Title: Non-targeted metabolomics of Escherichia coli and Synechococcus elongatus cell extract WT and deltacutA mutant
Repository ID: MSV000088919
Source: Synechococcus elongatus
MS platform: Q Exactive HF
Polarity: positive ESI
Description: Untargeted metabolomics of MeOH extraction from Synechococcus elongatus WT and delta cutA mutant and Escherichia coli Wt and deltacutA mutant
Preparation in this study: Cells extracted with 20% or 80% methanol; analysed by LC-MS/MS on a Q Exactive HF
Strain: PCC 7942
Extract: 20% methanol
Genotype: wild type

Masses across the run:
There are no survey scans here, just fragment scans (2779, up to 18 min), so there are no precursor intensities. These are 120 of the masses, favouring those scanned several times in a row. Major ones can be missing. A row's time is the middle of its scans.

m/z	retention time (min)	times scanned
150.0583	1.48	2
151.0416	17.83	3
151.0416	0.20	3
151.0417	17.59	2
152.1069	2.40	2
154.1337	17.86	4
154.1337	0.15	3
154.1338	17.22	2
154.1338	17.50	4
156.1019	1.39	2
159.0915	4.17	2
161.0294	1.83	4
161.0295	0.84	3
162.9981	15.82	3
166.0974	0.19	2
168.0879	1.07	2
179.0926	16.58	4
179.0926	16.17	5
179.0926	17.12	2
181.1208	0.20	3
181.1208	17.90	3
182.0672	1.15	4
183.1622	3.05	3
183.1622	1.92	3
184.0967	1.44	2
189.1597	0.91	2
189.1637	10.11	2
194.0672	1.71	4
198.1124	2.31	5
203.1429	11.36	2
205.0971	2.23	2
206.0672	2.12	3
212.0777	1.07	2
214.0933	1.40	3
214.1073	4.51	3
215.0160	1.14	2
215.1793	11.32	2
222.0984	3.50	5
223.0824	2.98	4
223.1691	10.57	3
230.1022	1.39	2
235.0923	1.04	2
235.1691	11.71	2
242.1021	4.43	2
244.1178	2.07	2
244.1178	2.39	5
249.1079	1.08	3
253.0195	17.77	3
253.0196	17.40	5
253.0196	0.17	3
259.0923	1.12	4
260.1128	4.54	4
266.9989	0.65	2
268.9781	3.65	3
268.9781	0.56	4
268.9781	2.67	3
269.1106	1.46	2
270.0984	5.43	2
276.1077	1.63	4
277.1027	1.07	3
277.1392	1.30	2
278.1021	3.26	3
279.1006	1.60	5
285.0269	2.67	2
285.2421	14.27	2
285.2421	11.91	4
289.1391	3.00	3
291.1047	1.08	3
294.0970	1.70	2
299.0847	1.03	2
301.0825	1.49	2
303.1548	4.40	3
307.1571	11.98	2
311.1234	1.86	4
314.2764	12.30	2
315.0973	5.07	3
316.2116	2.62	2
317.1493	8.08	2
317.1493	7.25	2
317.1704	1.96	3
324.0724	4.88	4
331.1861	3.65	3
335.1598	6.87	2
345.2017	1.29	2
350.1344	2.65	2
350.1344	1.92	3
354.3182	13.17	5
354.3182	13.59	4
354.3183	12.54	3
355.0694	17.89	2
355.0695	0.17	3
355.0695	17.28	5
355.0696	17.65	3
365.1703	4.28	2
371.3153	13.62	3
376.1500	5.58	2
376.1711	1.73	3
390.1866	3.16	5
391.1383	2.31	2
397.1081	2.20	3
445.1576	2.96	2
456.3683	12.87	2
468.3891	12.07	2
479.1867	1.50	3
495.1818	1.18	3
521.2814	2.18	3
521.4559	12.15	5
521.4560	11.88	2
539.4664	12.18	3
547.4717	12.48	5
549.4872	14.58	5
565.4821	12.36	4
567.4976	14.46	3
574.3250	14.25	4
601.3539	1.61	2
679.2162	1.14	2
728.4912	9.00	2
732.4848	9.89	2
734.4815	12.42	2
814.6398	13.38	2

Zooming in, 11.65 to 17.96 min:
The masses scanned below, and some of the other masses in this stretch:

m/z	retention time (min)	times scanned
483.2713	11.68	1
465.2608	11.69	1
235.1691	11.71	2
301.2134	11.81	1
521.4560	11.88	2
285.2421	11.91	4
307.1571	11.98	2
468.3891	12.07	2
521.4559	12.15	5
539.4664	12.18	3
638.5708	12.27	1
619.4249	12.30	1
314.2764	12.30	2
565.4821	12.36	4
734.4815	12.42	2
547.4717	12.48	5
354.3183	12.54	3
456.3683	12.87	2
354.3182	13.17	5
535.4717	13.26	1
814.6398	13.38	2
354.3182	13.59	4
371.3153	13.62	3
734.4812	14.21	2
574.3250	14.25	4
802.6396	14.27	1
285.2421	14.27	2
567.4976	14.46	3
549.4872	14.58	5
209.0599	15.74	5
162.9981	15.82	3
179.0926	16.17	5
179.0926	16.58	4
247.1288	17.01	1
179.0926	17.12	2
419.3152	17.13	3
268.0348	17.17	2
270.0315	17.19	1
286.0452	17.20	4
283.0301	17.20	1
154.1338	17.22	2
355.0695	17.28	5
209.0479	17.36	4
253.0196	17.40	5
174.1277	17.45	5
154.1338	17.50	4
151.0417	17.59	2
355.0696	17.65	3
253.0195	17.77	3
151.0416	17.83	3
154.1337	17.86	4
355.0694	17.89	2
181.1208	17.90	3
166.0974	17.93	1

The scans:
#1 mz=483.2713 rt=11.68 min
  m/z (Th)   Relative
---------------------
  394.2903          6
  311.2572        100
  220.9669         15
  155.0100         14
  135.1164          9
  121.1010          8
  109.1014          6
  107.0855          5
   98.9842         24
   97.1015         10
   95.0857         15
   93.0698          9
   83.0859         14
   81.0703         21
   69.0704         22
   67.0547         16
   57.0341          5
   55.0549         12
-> Composition C22H44O9P+; not identified further. Confidence 0.99.
Peak assignments:
  55.0549 C4H7+
  57.0341 C3H5O+
  67.0547 C5H7+
  69.0704 C5H9+
  81.0703 C6H9+
  83.0859 C6H11+
  93.0698 C7H9+
  95.0857 C7H11+
  97.1015 C7H13+
  98.9842 H4O4P+
  107.0855 C8H11+
  109.1014 C8H13+
  121.1010 C9H13+
  135.1164 C10H15+
  155.0100 C3H8O5P+

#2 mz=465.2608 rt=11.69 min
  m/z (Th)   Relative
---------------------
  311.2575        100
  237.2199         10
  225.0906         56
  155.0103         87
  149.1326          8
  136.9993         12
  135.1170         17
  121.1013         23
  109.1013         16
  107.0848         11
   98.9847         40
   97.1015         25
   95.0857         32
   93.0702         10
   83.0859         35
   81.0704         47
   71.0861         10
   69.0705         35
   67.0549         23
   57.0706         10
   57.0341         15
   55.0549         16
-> Ion formula probably C22H42O8P+. Confidence 0.61.
Peak assignments:
  55.0549 C4H7+
  57.0341 C3H5O+
  57.0706 C4H9+
  67.0549 C5H7+
  69.0705 C5H9+
  71.0861 C5H11+
  81.0704 C6H9+
  83.0859 C6H11+
  93.0702 C7H9+
  95.0857 C7H11+
  97.1015 C7H13+
  98.9847 H4O4P+
  107.0848 C8H11+
  109.1013 C8H13+
  121.1013 C9H13+
  135.1170 C10H15+
  136.9993 C3H6O4P+
  149.1326 C11H17+
  155.0103 C3H8O5P+
  225.0906 C15H13O2+

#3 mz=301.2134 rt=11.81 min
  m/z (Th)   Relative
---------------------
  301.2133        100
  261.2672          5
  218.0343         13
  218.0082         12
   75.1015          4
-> Composition C18H30NaO2+; not identified further. This ion alone may not settle the call.

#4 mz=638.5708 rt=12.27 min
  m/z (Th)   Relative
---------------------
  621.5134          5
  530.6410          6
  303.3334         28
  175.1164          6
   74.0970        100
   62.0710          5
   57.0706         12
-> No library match. Formula candidates: C39H76NO5+ 0.36. By mass alone: 74.0970 C4H12N+.

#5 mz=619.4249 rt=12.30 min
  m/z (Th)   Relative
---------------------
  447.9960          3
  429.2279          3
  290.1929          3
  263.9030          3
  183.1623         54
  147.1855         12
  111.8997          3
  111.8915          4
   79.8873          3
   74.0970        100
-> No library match. Formula candidates: C42H55N2O2+ 0.19. By mass alone: 74.0970 C4H12N+.

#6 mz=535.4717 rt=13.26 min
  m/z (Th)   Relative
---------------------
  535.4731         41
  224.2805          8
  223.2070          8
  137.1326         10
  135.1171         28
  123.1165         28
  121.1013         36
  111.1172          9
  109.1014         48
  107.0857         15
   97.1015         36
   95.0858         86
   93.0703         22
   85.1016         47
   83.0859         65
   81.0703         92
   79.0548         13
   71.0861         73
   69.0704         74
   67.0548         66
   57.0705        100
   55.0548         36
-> Ion C34H63O4+, likely [M+H-H2O]+ of C34H64O5; structure open. Confidence 0.81.
Peak assignments:
  55.0548 C4H7+
  57.0705 C4H9+
  67.0548 C5H7+
  69.0704 C5H9+
  71.0861 C5H11+
  79.0548 C6H7+
  81.0703 C6H9+
  83.0859 C6H11+
  85.1016 C6H13+
  93.0703 C7H9+
  95.0858 C7H11+
  97.1015 C7H13+
  107.0857 C8H11+
  109.1014 C8H13+
  111.1172 C8H15+
  121.1013 C9H13+
  123.1165 C9H15+
  135.1171 C10H15+
  137.1326 C10H17+
  223.2070 C15H27O+
  535.4731 C34H63O4+ precursor

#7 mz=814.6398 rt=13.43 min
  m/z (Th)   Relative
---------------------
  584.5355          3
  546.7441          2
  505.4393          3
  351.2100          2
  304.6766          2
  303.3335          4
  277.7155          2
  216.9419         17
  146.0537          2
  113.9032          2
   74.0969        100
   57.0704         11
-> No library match. No confident formula. By mass alone: 74.0969 C4H12N+, 57.0704 C4H9+.

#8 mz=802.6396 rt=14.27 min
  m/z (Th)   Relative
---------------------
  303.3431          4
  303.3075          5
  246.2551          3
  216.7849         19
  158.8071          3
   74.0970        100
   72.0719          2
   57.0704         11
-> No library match. No confident formula. By mass alone: 74.0970 C4H12N+, 57.0704 C4H9+.

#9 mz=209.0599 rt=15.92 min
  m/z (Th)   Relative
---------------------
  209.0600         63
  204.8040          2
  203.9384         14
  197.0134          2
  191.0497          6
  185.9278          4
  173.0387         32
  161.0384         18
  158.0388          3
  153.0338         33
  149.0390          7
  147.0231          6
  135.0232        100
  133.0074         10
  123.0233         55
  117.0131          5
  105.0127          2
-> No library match. Formula candidates: C14H9O2+ 0.91. Losses from the precursor: 2 H2O to 173.0387.

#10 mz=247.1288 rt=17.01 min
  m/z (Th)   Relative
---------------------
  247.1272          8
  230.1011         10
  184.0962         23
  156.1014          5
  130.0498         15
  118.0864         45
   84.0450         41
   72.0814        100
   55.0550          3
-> [M+H]+ of C10H18N2O5, probably gamma-glutamylvaline, CC(C)C(NC(=O)CCC(N)C(=O)O)C(=O)O. Confidence 0.71.
Ranked candidates for C10H18N2O5 [M+H]+:
  gamma-glutamylvaline, CC(C)C(NC(=O)CCC(N)C(=O)O)C(=O)O (0.71)
  2-amino-5-[[(1S)-1-carboxybutyl]amino]-5-oxopentanoic acid, CCCC(NC(=O)CCC(N)C(=O)O)C(=O)O (0.04)
  none of these (0.25)
Peak assignments:
  72.0814 C4H10N+ valine immonium
  84.0450 C4H6NO+
  118.0864 C5H12NO2+ from *NC(C(=O)O)C(C)C
  130.0498 C5H8NO3+ from *C(=O)CCC(N)C(=O)O
  156.1014 C8H14NO2+ (loss of C2H5NO3)
  184.0962 C9H14NO3+ (loss of CH5NO2)
  247.1272 C10H19N2O5+ precursor

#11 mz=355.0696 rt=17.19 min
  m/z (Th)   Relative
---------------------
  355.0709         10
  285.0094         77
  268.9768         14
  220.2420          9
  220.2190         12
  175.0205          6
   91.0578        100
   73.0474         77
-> Reads as siloxane background ion. Confidence 0.95.

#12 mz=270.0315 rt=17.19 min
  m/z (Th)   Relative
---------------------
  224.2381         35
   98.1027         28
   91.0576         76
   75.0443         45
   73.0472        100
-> Reads as siloxane background ion. A better scan would help confirm this. Confidence 0.93.

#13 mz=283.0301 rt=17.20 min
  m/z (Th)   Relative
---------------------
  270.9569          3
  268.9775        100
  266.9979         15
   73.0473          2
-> Reads as inorganic or metal-containing ion. Confidence 0.80.

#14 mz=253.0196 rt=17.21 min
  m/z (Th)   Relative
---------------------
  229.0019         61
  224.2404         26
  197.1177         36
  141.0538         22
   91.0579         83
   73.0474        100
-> Probably not a sample metabolite as such: iron adduct ion, FeC7H17O4S+. A better scan would help confirm this. Confidence 0.90.

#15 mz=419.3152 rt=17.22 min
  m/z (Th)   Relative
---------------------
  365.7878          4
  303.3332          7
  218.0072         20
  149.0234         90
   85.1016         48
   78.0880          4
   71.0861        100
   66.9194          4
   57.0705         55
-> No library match. No confident formula. By mass alone: 85.1016 C6H13+, 71.0861 C5H11+.

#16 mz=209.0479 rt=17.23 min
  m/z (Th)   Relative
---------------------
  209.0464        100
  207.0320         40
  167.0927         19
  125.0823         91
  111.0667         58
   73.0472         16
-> Reads as siloxane background ion. A better scan would help confirm this. Confidence 0.93.

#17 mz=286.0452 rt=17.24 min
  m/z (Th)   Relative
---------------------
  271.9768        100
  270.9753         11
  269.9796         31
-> Reads as inorganic or metal-containing ion. A better scan would help confirm this. Confidence 0.78.

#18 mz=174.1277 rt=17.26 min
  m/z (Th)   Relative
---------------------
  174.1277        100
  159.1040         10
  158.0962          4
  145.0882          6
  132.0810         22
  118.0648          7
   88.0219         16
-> [M+H]+ of C12H15N, probably 2,2,4-Trimethyl-1,2-dihydroquinoline, CC1=CC(C)(C)Nc2ccccc21. Confidence 0.83.
Ranked candidates for C12H15N [M+H]+:
  2,2,4-Trimethyl-1,2-dihydroquinoline, CC1=CC(C)(C)Nc2ccccc21 (0.83)
  none of these (0.17)
Peak assignments:
  118.0648 C8H8N+ (loss of C4H8)
  132.0810 C9H10N+ (loss of C3H6)
  145.0882 C10H11N+•
  158.0962 C11H12N+ (loss of CH4)
  159.1040 C11H13N+•
  174.1277 C12H16N+ precursor

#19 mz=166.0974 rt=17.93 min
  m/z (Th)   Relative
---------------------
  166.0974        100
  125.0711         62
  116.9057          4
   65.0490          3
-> Ion formula probably C8H12N3O+. Confidence 0.90.
Peak assignments:
  125.0711 C6H9N2O+ (loss of C2H3N)
  166.0974 C8H12N3O+ precursor

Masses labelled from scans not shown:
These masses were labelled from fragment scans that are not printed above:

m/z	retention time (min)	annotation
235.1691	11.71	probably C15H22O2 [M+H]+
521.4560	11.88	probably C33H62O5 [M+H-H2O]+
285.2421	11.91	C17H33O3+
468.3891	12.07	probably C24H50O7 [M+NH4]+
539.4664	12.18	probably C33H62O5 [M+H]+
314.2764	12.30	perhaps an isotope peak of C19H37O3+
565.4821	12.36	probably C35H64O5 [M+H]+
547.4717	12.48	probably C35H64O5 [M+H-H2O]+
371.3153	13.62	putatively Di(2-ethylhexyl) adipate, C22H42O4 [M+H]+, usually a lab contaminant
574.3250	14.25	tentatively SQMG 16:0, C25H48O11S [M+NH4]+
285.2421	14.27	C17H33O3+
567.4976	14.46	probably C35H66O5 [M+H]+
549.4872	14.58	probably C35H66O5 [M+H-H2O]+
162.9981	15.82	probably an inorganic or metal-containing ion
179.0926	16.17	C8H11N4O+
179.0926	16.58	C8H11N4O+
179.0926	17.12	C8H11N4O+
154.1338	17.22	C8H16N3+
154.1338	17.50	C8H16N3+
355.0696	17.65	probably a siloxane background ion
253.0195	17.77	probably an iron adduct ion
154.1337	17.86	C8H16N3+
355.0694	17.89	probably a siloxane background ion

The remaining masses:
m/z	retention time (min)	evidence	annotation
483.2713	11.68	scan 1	C22H44O9P+
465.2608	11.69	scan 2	tentatively C22H42O8P+
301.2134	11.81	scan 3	probably C18H30NaO2+
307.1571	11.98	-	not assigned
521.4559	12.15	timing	probably [M+H-H2O]+ of the molecule that gives 539.4664 (C33H62O5)
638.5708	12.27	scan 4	not assigned
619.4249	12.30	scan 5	not assigned
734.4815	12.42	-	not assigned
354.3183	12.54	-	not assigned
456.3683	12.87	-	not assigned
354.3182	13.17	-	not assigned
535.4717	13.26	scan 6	probably C34H64O5 [M+H-H2O]+
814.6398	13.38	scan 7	not assigned
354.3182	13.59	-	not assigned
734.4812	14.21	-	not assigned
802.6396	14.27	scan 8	not assigned
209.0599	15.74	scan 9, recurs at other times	not assigned (perhaps background, or a peak's tail)
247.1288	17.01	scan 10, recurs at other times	likely gamma-glutamylvaline, C10H18N2O5 [M+H]+ (perhaps background, or a peak's tail)
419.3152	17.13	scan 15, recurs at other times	not assigned (perhaps background, or a peak's tail)
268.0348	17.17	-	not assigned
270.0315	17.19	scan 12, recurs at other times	probably a siloxane background ion (perhaps background, or a peak's tail)
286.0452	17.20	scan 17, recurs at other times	probably an inorganic or metal-containing ion (perhaps background, or a peak's tail)
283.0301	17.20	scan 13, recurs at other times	probably an inorganic or metal-containing ion (perhaps background, or a peak's tail)
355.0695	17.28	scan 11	probably a siloxane background ion
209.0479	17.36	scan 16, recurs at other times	probably a siloxane background ion (perhaps background, or a peak's tail)
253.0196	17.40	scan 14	probably an iron adduct ion
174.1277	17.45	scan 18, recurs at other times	likely 2,2,4-Trimethyl-1,2-dihydroquinoline, C12H15N [M+H]+, usually a lab contaminant (perhaps background, or a peak's tail)
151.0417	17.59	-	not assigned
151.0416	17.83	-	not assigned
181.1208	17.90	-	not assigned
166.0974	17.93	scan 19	tentatively C8H12N3O+

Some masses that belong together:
- At 12.18 min, 2 masses probably come from one molecule, C33H62O5: 539.4664 [M+H]+ and 521.4559 [M+H-H2O]+.